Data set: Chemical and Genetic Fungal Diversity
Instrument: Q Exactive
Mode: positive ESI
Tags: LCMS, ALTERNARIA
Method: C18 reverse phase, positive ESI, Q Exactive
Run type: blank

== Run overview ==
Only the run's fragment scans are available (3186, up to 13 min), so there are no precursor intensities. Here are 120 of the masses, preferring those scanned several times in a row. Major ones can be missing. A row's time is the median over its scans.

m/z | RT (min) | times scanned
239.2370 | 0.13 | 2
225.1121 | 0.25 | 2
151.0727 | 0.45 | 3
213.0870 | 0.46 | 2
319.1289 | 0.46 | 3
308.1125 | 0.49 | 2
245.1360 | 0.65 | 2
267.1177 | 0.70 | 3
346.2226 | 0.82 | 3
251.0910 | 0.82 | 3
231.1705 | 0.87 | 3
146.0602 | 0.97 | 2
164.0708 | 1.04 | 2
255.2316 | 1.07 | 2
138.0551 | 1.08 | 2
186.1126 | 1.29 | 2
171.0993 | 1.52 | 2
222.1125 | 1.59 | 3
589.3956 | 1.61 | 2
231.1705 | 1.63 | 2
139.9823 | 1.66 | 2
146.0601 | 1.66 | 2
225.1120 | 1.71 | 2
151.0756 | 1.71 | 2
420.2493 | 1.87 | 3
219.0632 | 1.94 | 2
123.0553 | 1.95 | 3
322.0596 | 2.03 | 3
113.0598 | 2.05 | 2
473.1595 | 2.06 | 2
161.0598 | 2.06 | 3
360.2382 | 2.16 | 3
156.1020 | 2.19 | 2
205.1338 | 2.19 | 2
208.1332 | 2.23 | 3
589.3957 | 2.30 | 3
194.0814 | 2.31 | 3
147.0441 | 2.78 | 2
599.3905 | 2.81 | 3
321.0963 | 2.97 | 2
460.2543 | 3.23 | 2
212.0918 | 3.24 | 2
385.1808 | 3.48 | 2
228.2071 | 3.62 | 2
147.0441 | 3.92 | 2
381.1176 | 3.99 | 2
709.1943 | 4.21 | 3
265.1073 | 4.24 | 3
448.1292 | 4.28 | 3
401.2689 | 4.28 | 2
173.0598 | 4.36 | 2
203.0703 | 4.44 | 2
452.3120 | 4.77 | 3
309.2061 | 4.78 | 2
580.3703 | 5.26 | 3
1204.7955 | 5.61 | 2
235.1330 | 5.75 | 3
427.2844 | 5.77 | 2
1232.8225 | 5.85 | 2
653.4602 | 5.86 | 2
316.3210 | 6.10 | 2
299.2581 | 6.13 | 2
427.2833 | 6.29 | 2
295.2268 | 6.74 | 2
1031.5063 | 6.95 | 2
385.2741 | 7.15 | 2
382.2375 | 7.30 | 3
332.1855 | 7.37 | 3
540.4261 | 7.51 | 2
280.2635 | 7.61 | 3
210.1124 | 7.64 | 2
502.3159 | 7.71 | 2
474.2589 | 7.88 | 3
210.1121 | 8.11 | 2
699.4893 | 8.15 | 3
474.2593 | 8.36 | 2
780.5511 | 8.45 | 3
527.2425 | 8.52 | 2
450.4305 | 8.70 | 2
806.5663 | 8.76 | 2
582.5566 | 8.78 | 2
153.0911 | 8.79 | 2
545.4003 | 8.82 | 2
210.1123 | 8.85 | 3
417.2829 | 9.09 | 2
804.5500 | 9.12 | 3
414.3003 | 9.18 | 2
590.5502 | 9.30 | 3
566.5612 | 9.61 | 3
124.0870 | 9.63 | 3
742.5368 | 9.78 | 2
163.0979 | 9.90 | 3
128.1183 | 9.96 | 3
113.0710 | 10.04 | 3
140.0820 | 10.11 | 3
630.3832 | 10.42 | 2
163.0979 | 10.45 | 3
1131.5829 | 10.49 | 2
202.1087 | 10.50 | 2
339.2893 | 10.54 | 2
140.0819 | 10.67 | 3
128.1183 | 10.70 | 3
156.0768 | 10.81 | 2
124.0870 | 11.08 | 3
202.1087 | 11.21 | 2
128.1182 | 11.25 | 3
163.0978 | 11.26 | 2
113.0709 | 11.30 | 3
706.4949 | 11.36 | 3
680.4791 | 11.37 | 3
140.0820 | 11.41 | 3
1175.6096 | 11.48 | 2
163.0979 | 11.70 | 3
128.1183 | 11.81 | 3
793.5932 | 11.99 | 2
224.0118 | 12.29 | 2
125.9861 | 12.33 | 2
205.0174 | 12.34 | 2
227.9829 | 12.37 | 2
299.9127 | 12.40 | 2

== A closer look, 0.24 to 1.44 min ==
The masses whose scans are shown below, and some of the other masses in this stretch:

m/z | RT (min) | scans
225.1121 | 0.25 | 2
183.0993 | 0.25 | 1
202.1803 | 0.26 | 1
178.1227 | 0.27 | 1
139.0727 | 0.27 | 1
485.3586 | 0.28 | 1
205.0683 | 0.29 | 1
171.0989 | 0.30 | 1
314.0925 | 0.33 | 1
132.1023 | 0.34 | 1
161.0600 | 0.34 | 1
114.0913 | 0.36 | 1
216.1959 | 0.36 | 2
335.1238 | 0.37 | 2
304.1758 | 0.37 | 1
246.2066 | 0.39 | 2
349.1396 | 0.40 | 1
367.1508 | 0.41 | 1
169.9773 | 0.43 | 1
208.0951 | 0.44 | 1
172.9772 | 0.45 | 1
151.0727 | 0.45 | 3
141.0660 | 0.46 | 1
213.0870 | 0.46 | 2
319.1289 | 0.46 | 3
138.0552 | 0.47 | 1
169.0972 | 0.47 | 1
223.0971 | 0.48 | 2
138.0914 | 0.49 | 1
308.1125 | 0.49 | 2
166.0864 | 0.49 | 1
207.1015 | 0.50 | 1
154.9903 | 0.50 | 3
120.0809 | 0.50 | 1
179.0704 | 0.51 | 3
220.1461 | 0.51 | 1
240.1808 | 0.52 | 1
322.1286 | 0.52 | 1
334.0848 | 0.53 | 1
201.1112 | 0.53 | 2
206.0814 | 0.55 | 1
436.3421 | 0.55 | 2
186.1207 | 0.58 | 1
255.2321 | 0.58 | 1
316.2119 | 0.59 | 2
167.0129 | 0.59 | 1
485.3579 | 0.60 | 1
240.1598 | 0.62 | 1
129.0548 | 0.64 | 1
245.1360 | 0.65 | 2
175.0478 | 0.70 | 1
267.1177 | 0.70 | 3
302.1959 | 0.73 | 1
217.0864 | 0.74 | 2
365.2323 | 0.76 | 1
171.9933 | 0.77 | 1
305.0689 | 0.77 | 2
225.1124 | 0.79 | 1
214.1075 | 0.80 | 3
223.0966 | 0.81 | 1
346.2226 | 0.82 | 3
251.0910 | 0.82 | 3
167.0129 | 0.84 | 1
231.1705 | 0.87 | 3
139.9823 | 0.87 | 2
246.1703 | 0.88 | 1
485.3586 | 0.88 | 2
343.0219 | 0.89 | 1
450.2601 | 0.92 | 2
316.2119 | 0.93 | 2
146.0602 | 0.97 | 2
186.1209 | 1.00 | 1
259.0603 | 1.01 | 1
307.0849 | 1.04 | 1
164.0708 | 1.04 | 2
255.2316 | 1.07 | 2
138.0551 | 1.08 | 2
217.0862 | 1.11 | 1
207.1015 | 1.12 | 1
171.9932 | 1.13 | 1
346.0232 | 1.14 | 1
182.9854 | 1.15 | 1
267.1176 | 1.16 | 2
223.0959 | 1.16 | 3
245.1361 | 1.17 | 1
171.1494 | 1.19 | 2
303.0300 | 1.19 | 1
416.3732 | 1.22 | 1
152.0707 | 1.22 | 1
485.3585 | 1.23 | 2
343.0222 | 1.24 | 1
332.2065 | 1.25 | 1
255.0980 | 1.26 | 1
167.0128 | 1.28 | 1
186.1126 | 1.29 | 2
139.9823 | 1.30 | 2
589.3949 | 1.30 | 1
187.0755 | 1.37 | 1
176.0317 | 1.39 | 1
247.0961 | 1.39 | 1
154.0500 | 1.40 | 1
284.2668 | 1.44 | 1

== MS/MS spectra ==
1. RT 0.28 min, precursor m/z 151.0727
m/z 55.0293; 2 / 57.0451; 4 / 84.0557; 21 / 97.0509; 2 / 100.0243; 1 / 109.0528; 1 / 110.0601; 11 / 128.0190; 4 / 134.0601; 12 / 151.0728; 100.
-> By mass alone: 110.0601 C6H8NO+, 97.0509 C3H5N4+, 84.0557 C3H6N3+, 57.0451 C2H5N2+.

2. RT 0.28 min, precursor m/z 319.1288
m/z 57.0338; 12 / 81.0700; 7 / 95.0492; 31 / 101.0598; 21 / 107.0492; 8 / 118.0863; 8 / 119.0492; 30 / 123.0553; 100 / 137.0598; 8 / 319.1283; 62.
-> Ion formula probably C16H19N2O5+. Another ion of the same compound would help confirm this.
Peak formulas, by exact mass:
- 319.1283 C16H19N2O5+ precursor
- 137.0598 C8H9O2+
- 123.0553 C6H7N2O+
- 119.0492 C8H7O+
- 118.0863 C5H12NO2+
- 107.0492 C7H7O+
- 101.0598 C5H9O2+
- 95.0492 C6H7O+
- 81.0700 C6H9+
- 57.0338 C3H5O+

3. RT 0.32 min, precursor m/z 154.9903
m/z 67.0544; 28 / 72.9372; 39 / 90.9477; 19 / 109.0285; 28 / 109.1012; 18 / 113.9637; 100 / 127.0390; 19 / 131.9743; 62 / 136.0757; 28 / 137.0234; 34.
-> Probably not a sample metabolite as such: iron adduct ion, FeC4H7N2O+.

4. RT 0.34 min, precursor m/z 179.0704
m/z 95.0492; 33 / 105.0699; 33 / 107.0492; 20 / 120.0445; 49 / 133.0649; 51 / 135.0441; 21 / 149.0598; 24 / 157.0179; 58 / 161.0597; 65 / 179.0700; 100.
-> Ion C10H11O3+, likely [M+H]+ of C10H10O3; structure open.
Peak formulas, by exact mass:
- 179.0700 C10H11O3+ precursor
- 161.0597 C10H9O2+
- 149.0598 C9H9O2+
- 135.0441 C8H7O2+
- 133.0649 C9H9O+
- 107.0492 C7H7O+
- 105.0699 C8H9+
- 95.0492 C6H7O+

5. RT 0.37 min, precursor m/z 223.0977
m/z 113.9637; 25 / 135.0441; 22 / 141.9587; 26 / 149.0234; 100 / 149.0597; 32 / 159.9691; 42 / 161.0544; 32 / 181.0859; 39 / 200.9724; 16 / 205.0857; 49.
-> No annotation.

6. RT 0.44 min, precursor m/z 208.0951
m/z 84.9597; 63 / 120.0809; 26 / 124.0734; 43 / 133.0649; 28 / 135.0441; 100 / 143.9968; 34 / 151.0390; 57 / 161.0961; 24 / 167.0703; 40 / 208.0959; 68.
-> Ion formula probably C9H15NNaO3+. Another ion of the same compound would help confirm this.
Peak formulas, by exact mass:
- 208.0959 C9H15NNaO3+ precursor
- 167.0703 C9H11O3+
- 135.0441 C8H7O2+
- 133.0649 C9H9O+
- 124.0734 C5H11NNaO+
- 120.0809 C8H10N+

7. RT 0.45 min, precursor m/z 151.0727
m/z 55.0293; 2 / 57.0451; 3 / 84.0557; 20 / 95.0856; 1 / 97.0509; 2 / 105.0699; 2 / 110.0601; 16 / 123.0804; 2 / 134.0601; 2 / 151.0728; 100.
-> Composition C7H12NaO2+; not identified further. Another ion of the same compound would help confirm this.

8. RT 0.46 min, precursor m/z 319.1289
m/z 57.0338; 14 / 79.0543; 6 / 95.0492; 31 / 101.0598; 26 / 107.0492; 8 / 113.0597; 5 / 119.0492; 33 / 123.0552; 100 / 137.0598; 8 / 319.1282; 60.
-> Ion formula probably C16H19N2O5+. Another ion of the same compound would help confirm this.
Peak formulas, by exact mass:
- 319.1282 C16H19N2O5+ precursor
- 137.0598 C8H9O2+
- 123.0552 C6H7N2O+
- 119.0492 C8H7O+
- 113.0597 C6H9O2+
- 107.0492 C7H7O+
- 101.0598 C5H9O2+
- 95.0492 C6H7O+
- 79.0543 C6H7+
- 57.0338 C3H5O+

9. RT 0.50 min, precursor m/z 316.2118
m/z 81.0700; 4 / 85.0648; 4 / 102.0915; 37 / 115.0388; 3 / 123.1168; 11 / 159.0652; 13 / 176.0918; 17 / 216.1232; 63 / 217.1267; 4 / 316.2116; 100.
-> [M+H]+ of C16H29NO5; best candidate, uncertain: COC(=O)CCC(=O)OCCN1C(C)(C)CC(O)CC1(C)C.
Peak formulas, by exact mass:
- 316.2116 C16H30NO5+ precursor
- 216.1232 C10H18NO4+
- 176.0918 C7H14NO4+
- 159.0652 C7H11O4+
- 123.1168 C9H15+
- 115.0388 C5H7O3+
- 102.0915 C5H12NO+
- 85.0648 C5H9O+
- 81.0700 C6H9+
Chance of each structure for C16H29NO5 [M+H]+:
- COC(=O)CCC(=O)OCCN1C(C)(C)CC(O)CC1(C)C, p=63%
- C=C(CC(=O)OC)OOCCN1C(C)(C)CC(O)CC1(C)C, p=6%
- COC(=O)CCC(=O)OCCN1C(C)(C)CCC(O)C1(C)C, p=3%
- none of these, p=28%

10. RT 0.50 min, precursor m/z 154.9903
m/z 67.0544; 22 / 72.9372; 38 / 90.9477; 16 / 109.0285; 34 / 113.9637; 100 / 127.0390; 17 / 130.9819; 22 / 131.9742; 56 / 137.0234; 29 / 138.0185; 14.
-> Probably not a sample metabolite as such: iron adduct ion, FeC4H7N2O+.

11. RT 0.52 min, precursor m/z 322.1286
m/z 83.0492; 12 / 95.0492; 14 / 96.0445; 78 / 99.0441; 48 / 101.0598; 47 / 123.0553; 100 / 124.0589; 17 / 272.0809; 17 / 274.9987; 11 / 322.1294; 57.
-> Ion formula probably C16H20NO6+. The call may need more than this one scan.
Peak formulas, by exact mass:
- 322.1294 C16H20NO6+ precursor
- 101.0598 C5H9O2+
- 99.0441 C5H7O2+
- 96.0445 C5H6NO+
- 95.0492 C6H7O+
- 83.0492 C5H7O+

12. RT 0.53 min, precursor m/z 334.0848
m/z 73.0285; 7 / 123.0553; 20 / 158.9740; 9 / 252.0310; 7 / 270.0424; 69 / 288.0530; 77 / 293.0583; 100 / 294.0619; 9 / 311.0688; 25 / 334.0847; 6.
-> By mass alone: 123.0553 C6H7N2O+, 73.0285 C3H5O2+.

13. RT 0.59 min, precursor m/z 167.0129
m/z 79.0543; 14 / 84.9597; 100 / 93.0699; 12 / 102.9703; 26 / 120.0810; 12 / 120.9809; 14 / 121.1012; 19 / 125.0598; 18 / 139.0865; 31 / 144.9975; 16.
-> Probably not a sample metabolite as such: calcium adduct ion, CaC5H7N2O2+. A better scan would help confirm this.

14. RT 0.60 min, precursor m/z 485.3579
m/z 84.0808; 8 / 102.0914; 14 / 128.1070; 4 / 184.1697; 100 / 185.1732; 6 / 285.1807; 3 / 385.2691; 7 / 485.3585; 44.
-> Ion formula probably C26H49N2O6+.
Peak formulas, by exact mass:
- 485.3585 C26H49N2O6+ precursor
- 385.2691 C20H37N2O5+
- 184.1697 C11H22NO+
- 102.0914 C5H12NO+
- 84.0808 C5H10N+
Chance of each structure for C26H48N2O6 [M+H]+:
- CC1(C)CC(O)CC(C)(C)N1CCOC(=O)CCC(=O)OCCN1C(C)(C)CC(O)CC1(C)C (in silico), p=16%
- none of these, p=84%

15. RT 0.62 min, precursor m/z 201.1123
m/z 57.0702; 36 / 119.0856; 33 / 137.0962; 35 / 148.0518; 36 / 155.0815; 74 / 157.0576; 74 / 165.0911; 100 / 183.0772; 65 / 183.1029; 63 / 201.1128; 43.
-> Ion formula probably C10H17O4+.

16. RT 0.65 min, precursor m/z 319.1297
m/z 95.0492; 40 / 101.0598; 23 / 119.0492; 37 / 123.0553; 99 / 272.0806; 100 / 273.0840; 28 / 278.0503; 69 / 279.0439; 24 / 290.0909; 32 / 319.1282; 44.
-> By mass alone: 123.0553 C6H7N2O+, 101.0598 C5H9O2+, 95.0492 C6H7O+.

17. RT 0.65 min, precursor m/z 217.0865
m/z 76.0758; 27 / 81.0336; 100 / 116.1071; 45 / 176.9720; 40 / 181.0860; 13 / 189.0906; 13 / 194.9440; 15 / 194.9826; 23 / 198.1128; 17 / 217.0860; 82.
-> Precursor loses CO to 189.0906. By mass alone: 81.0336 C5H5O+, 76.0758 C3H10NO+.

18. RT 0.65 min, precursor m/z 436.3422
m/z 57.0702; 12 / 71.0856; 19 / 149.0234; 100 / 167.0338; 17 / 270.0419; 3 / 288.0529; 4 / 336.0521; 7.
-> Ion C26H46NO4+, likely [M+NH4]+ of C26H42O4; structure open. Likely class: Benzene and substituted derivatives.
Peak formulas, by exact mass:
- 167.0338 C8H7O4+
- 149.0234 C8H5O3+
- 71.0856 C5H11+
- 57.0702 C4H9+
Chance of each structure for C26H42O4 [M+NH4]+:
- Dinonyl phthalate, CCCCCCCCCOC(=O)c1ccccc1C(=O)OCCCCCCCCC, p=11%
- Octyl decyl phthalate, CCCCCCCCCCOC(=O)c1ccccc1C(=O)OCCCCCCCC, p=5%
- 1-O-heptyl 2-O-undecyl benzene-1,2-dicarboxylate, CCCCCCCCCCCOC(=O)c1ccccc1C(=O)OCCCCCCC, p=4%
- bis(2-ethylheptyl) benzene-1,2-dicarboxylate, CCCCCC(CC)COC(=O)c1ccccc1C(=O)OCC(CC)CCCCC, p=3%
- none of these, p=77%

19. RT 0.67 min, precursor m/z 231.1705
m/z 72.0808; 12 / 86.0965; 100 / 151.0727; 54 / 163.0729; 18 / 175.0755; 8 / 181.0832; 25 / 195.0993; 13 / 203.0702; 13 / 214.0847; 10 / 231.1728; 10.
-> Ion C11H23N2O3+, likely [M+H]+ of C11H22N2O3; structure open.

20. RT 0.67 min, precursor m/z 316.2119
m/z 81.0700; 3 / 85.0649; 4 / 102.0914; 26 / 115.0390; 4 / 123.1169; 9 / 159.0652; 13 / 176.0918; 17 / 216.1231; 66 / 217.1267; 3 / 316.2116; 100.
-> [M+H]+ of C16H29NO5; best candidate, uncertain: COC(=O)CCC(=O)OCCN1C(C)(C)CC(O)CC1(C)C.
Peak formulas, by exact mass:
- 316.2116 C16H30NO5+ precursor
- 216.1231 C10H18NO4+
- 176.0918 C7H14NO4+
- 159.0652 C7H11O4+
- 123.1169 C9H15+
- 115.0390 C5H7O3+
- 102.0914 C5H12NO+
- 85.0649 C5H9O+
- 81.0700 C6H9+
Chance of each structure for C16H29NO5 [M+H]+:
- COC(=O)CCC(=O)OCCN1C(C)(C)CC(O)CC1(C)C, p=65%
- C=C(CC(=O)OC)OOCCN1C(C)(C)CC(O)CC1(C)C, p=6%
- COC(=O)CCC(=O)OCCN1C(C)(C)CCC(O)C1(C)C, p=3%
- none of these, p=26%

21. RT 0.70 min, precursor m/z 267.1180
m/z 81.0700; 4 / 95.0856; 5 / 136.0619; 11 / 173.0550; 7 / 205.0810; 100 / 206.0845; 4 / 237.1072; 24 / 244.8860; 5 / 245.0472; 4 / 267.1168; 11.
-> Ion C8H16N6NaO3+, likely [M+Na]+ of C8H16N6O3; structure open.
Peak formulas, by exact mass:
- 267.1168 C8H16N6NaO3+ precursor
- 237.1072 C7H14N6NaO2+
- 205.0810 C6H10N6NaO+
- 136.0619 C5H6N5+
Chance of each structure for C8H16N6O3 [M+Na]+:
- COCN(COC)c1nc(N)nc(NCO)n1, p=47%
- COCNc1nc(NCO)nc(NCOC)n1, p=10%
- COCNc1nc(N)nc(N(CO)COC)n1, p=5%
- none of these, p=38%

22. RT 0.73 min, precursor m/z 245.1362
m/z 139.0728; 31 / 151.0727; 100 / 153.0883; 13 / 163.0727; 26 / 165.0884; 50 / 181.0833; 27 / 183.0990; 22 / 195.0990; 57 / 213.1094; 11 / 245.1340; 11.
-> Elutes with scan 21, and the two masses fit one molecule, C8H16N6O3, as [M+Na]+ there and [M+H]+ here. The ion is then C8H17N6O3+.
Peak formulas, by exact mass:
- 245.1340 C8H17N6O3+ precursor
- 213.1094 C7H13N6O2+
- 195.0990 C7H11N6O+
- 183.0990 C6H11N6O+
- 181.0833 C6H9N6O+
- 165.0884 C6H9N6+
- 163.0727 C6H7N6+
Chance of each structure for C8H16N6O3 [M+H]+:
- COCNc1nc(NCO)nc(NCOC)n1, p=25%
- COCN(COC)c1nc(N)nc(NCO)n1, p=11%
- none of these, p=64%

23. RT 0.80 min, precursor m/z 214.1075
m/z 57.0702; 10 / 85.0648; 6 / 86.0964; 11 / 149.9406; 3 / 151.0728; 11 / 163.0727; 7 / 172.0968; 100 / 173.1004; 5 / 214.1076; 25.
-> Ion C10H16NO4+, likely [M+H]+ of C10H15NO4; structure open.
Peak formulas, by exact mass:
- 214.1076 C10H16NO4+ precursor
- 172.0968 C8H14NO3+
- 86.0964 C5H12N+
- 85.0648 C5H9O+
- 57.0702 C4H9+

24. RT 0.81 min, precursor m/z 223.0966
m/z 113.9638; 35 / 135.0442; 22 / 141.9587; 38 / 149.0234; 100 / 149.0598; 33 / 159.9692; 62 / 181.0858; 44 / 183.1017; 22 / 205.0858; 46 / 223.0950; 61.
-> Precursor loses H2O to 205.0858, C2H2O to 181.0858.

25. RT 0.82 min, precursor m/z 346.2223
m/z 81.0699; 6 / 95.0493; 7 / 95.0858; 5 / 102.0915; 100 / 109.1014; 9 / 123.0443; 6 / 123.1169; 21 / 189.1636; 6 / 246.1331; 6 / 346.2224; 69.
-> Ion C17H32NO6+, likely [M+H]+ of C17H31NO6; structure open.
Peak formulas, by exact mass:
- 346.2224 C17H32NO6+ precursor
- 246.1331 C11H20NO5+
- 189.1636 C14H21+
- 123.1169 C9H15+
- 123.0443 C7H7O2+
- 109.1014 C8H13+
- 102.0915 C5H12NO+
- 95.0858 C7H11+
- 95.0493 C6H7O+
- 81.0699 C6H9+

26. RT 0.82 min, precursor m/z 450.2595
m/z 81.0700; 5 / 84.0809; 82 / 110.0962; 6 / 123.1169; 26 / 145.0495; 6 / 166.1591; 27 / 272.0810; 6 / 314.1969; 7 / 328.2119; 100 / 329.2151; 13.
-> Tentative formulas, best first: C23H36N3O6+ 0.55. Top candidate: [M+H]+ of C23H35N3O6. If C23H36N3O6+: fragment formulas: 328.2119 C17H30NO5+, 314.1969 C16H28NO5+, 166.1591 C11H20N+, 145.0495 C6H9O4+, 123.1169 C9H15+, 110.0962 C7H12N+, 84.0809 C5H10N+, 81.0700 C6H9+.

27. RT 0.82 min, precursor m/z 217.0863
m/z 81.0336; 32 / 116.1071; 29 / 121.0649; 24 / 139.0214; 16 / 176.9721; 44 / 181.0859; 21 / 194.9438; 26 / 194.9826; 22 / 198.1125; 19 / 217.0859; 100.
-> By mass alone: 121.0649 C8H9O+, 81.0336 C5H5O+.

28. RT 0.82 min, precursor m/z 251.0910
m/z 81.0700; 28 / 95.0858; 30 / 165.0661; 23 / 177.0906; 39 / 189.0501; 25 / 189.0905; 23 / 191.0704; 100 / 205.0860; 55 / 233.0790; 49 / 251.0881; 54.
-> Precursor loses CH2O2 to 205.0860, C2H4O2 to 191.0704, C2H2O3 to 177.0906. By mass alone: 95.0858 C7H11+, 81.0700 C6H9+.

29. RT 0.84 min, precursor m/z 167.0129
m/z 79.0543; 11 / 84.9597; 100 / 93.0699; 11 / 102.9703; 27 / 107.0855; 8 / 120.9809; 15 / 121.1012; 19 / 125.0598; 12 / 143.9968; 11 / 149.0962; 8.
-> Probably not a sample metabolite as such: calcium adduct ion, CaC5H7N2O2+. A better scan would help confirm this.

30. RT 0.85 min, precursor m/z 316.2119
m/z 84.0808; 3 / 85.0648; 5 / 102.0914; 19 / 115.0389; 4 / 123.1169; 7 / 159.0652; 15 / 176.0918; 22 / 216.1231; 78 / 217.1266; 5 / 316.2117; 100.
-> [M+H]+ of C16H29NO5; best candidate, uncertain: COC(=O)CCC(=O)OCCN1C(C)(C)CC(O)CC1(C)C.
Peak formulas, by exact mass:
- 316.2117 C16H30NO5+ precursor
- 216.1231 C10H18NO4+
- 176.0918 C7H14NO4+
- 159.0652 C7H11O4+
- 123.1169 C9H15+
- 115.0389 C5H7O3+
- 102.0914 C5H12NO+
- 85.0648 C5H9O+
- 84.0808 C5H10N+
Chance of each structure for C16H29NO5 [M+H]+:
- COC(=O)CCC(=O)OCCN1C(C)(C)CC(O)CC1(C)C, p=66%
- C=C(CC(=O)OC)OOCCN1C(C)(C)CC(O)CC1(C)C, p=6%
- COC(=O)CCC(=O)OCCN1C(C)(C)CCC(O)C1(C)C, p=3%
- none of these, p=25%

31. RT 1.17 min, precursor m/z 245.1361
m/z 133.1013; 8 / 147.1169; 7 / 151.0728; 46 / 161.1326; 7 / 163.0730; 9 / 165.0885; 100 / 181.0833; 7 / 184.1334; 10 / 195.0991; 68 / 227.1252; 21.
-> Ion formula probably C8H17N6O3+.
Peak formulas, by exact mass:
- 227.1252 C8H15N6O2+
- 195.0991 C7H11N6O+
- 181.0833 C6H9N6O+
- 165.0885 C6H9N6+
- 163.0730 C6H7N6+

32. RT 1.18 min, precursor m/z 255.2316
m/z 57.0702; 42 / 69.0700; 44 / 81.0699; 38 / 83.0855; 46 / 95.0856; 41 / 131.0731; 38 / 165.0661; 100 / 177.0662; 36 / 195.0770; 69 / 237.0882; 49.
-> By mass alone: 95.0856 C7H11+, 83.0855 C6H11+, 81.0699 C6H9+, 69.0700 C5H9+, 57.0702 C4H9+.

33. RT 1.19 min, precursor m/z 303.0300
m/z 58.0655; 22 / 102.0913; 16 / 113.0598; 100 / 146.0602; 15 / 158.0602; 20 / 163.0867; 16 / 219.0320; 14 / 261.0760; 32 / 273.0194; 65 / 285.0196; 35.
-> Ion C12H13Cl2N2O3+, likely [M+H]+ of C12H12Cl2N2O3; structure open.
Peak formulas, by exact mass:
- 285.0196 C12H11Cl2N2O2+
- 273.0194 C11H11Cl2N2O2+
- 219.0320 C11H8ClN2O+
- 163.0867 C9H11N2O+
- 158.0602 C10H8NO+
- 146.0602 C9H8NO+
- 113.0598 C6H9O2+
- 58.0655 C3H8N+

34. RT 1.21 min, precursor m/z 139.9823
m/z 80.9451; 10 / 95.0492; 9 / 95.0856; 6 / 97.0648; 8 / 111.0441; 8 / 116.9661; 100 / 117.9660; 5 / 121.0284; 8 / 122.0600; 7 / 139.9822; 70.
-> Unassigned.

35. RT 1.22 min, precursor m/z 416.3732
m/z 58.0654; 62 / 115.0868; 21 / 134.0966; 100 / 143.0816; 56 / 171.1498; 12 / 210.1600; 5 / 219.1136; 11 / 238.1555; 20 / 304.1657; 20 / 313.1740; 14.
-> Ion formula probably C24H50NO4+. A better scan would help confirm this.
Peak formulas, by exact mass:
- 134.0966 C9H12N+
- 58.0654 C3H8N+
Chance of each structure for C24H46O4 [M+NH4]+:
- Dilauroyl peroxide, CCCCCCCCCCCC(=O)OOC(=O)CCCCCCCCCCC, p=24%
- none of these, p=76%

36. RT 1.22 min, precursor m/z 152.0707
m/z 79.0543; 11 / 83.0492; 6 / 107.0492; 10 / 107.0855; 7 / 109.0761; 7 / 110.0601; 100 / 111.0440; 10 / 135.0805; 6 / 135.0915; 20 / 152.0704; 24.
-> Ion C8H10NO2+, likely [M+H]+ of C8H9NO2; structure open.
Peak formulas, by exact mass:
- 152.0704 C8H10NO2+ precursor
- 111.0440 C6H7O2+
- 110.0601 C6H8NO+
- 107.0492 C7H7O+
- 83.0492 C5H7O+
- 79.0543 C6H7+
Chance of each structure for C8H9NO2 [M+H]+:
- Acetaminophen, CC(=O)Nc1ccc(O)cc1, p=30%
- 3-Acetamidophenol, CC(=O)Nc1cccc(O)c1, p=17%
- none of these, p=53%

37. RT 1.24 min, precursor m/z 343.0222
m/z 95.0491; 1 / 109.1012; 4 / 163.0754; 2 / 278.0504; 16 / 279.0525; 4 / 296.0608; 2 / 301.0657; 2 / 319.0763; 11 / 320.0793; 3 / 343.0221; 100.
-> Ion formula probably C12H14Cl2N2NaO4+. Another ion of the same compound would help confirm this.

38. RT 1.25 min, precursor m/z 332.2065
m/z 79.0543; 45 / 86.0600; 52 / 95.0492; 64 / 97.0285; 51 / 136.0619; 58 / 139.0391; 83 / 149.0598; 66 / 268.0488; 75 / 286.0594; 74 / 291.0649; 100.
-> Composition C16H30NO6+; not identified further. A better scan would help confirm this.
Peak formulas, by exact mass:
- 149.0598 C9H9O2+
- 139.0391 C7H7O3+
- 97.0285 C5H5O2+
- 95.0492 C6H7O+
- 79.0543 C6H7+

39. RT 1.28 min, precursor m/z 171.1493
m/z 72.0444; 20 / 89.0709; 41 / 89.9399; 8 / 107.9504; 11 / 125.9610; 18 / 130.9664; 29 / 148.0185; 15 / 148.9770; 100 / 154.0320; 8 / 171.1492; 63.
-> Ion formula probably C9H19N2O+. Much of the strong signal is not assigned to this ion.

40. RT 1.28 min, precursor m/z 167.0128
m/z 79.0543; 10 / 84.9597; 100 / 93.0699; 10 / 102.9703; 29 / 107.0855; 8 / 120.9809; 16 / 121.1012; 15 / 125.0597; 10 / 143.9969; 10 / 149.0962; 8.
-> Likely inorganic or metal-containing ion. A better scan would help confirm this.

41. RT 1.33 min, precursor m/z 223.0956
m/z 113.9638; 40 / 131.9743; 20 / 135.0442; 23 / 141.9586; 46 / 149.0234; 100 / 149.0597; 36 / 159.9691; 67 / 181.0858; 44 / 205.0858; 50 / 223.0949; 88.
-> Precursor loses H2O to 205.0858, C2H2O to 181.0858.

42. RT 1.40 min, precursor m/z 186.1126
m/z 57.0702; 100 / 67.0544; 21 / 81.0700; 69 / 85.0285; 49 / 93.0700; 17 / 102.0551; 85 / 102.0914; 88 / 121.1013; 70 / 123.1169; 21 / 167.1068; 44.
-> Ion C9H16NO3+, likely [M+H]+ of C9H15NO3; structure open.
Peak formulas, by exact mass:
- 102.0914 C5H12NO+
- 102.0551 C4H8NO2+
- 93.0700 C7H9+
- 85.0285 C4H5O2+
- 81.0700 C6H9+
- 67.0544 C5H7+
- 57.0702 C4H9+
Chance of each structure for C9H15NO3 [M+H]+:
- CC(=O)CC(=O)NC(=O)CC(C)C (in silico), p=7%
- 2-methyl-N-(3-oxobutanoyl)butanamide, CCC(C)C(=O)NC(=O)CC(C)=O, p=6%
- N-(3-oxobutanoyl)pentanamide, CCCCC(=O)NC(=O)CC(C)=O, p=4%
- none of these, p=83%

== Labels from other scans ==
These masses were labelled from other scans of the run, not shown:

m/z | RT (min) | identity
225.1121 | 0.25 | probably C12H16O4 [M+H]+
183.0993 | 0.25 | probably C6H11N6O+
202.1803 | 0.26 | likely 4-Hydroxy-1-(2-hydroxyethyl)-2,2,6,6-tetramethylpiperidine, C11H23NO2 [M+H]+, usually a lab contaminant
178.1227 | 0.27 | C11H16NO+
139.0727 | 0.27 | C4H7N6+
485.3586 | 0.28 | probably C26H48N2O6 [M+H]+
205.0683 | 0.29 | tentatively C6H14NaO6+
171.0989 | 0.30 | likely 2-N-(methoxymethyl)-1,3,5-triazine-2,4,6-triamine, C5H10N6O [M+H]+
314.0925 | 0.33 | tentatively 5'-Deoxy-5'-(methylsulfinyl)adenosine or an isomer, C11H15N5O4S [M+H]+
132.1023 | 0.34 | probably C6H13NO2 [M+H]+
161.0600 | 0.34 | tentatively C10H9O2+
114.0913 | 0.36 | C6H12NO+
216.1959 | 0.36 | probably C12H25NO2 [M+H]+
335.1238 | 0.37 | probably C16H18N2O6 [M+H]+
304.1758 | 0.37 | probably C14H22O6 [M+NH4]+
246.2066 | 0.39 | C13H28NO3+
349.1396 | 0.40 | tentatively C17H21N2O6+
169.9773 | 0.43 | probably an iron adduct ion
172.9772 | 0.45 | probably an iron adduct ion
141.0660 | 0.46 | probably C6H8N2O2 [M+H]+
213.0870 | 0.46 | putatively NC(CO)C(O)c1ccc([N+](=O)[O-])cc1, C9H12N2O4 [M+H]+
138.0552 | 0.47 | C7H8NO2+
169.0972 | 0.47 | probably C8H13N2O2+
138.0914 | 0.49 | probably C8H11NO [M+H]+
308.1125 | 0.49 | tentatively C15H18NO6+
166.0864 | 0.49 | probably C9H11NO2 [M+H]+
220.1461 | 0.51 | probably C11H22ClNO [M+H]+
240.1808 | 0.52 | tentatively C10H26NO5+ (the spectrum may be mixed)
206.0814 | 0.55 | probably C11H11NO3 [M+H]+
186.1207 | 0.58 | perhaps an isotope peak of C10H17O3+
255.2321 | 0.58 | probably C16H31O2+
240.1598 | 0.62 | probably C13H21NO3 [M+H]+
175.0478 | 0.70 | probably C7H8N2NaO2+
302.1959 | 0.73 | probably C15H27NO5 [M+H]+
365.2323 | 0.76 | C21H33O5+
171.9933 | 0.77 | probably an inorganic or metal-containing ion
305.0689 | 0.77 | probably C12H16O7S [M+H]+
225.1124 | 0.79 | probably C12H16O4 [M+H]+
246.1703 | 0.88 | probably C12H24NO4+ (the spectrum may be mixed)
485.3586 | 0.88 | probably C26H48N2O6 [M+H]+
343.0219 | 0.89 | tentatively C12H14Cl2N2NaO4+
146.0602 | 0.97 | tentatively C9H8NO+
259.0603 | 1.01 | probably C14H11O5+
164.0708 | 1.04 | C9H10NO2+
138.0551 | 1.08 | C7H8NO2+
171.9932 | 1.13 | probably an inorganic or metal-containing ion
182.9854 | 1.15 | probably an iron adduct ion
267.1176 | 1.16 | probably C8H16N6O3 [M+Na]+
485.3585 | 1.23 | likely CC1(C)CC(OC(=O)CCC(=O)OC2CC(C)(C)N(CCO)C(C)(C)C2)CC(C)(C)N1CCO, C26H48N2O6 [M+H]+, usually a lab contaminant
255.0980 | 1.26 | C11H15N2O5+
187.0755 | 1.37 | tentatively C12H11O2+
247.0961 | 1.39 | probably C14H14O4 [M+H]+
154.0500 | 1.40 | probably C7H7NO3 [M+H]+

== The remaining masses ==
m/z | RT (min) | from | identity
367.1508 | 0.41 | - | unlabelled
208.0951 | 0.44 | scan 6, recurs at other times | tentatively C9H15NNaO3+ (perhaps background, or a peak's tail)
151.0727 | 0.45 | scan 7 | probably C7H12NaO2+
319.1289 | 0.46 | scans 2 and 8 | tentatively C16H19N2O5+
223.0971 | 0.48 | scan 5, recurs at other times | unlabelled (perhaps background, or a peak's tail)
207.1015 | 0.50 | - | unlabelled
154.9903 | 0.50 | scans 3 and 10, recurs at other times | probably an iron adduct ion (perhaps background, or a peak's tail)
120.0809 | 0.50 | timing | probably [M+H-H2O]+ of the molecule that gives 138.0914 (C8H11NO)
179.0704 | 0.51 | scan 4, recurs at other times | probably C10H10O3 [M+H]+ (perhaps background, or a peak's tail)
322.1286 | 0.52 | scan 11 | tentatively C16H20NO6+
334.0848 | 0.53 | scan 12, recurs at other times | unlabelled (perhaps background, or a peak's tail)
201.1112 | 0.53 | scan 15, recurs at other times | tentatively C10H17O4+ (perhaps background, or a peak's tail)
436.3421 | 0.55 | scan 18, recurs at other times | probably C26H42O4 [M+NH4]+ (perhaps background, or a peak's tail)
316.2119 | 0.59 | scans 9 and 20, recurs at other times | tentatively COC(=O)CCC(=O)OCCN1C(C)(C)CC(O)CC1(C)C, C16H29NO5 [M+H]+, usually a lab contaminant (perhaps background, or a peak's tail)
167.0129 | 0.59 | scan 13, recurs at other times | probably a calcium adduct ion (perhaps background, or a peak's tail)
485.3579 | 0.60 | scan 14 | tentatively C26H49N2O6+
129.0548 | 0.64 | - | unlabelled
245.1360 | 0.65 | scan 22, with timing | probably [M+H]+ of the molecule that gives 267.1177 (C8H16N6O3)
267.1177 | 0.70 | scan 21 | probably C8H16N6O3 [M+Na]+
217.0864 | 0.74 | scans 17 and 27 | unlabelled
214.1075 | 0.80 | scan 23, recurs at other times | probably C10H15NO4 [M+H]+ (perhaps background, or a peak's tail)
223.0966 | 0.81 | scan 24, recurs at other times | unlabelled (perhaps background, or a peak's tail)
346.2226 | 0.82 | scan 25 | probably C17H31NO6 [M+H]+
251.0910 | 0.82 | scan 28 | unlabelled
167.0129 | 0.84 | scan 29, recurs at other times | probably a calcium adduct ion (perhaps background, or a peak's tail)
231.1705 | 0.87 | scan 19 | probably C11H22N2O3 [M+H]+
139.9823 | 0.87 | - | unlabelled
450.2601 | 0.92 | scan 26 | unlabelled
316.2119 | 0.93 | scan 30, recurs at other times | tentatively COC(=O)CCC(=O)OCCN1C(C)(C)CC(O)CC1(C)C, C16H29NO5 [M+H]+, usually a lab contaminant (perhaps background, or a peak's tail)
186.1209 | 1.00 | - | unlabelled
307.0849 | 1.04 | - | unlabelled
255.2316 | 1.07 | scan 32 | unlabelled
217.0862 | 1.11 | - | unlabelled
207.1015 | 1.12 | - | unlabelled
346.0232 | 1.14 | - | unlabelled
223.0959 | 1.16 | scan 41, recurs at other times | unlabelled (perhaps background, or a peak's tail)
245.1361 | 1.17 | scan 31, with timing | probably [M+H]+ of the molecule that gives 267.1176 (C8H16N6O3)
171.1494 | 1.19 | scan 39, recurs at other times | tentatively C9H19N2O+ (the spectrum may be mixed) (perhaps background, or a peak's tail)
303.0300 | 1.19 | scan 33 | probably C12H12Cl2N2O3 [M+H]+
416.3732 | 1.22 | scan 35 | tentatively C24H50NO4+
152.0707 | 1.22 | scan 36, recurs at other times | probably C8H9NO2 [M+H]+ (perhaps background, or a peak's tail)
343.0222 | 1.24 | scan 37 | tentatively C12H14Cl2N2NaO4+
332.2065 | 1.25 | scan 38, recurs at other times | probably C16H30NO6+ (perhaps background, or a peak's tail)
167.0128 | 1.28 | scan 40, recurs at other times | probably an inorganic or metal-containing ion (perhaps background, or a peak's tail)
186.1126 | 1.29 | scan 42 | probably C9H15NO3 [M+H]+
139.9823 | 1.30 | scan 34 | unlabelled
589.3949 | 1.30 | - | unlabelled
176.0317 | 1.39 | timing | probably [M+Na]+ of the molecule that gives 154.0500 (C7H7NO3)
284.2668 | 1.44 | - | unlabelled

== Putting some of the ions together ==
- At 0.49 min, 2 masses probably come from one molecule, C8H11NO: 138.0914 [M+H]+ and 120.0809 [M+H-H2O]+.
- At 0.70 min, 2 masses probably come from one molecule, C8H16N6O3: 267.1177 [M+Na]+ and 245.1360 [M+H]+.
- At 1.16 min, 2 masses probably come from one molecule, C8H16N6O3: 267.1176 [M+Na]+ and 245.1361 [M+H]+.
- At 1.40 min, 2 masses probably come from one molecule, C7H7NO3: 154.0500 [M+H]+ and 176.0317 [M+Na]+.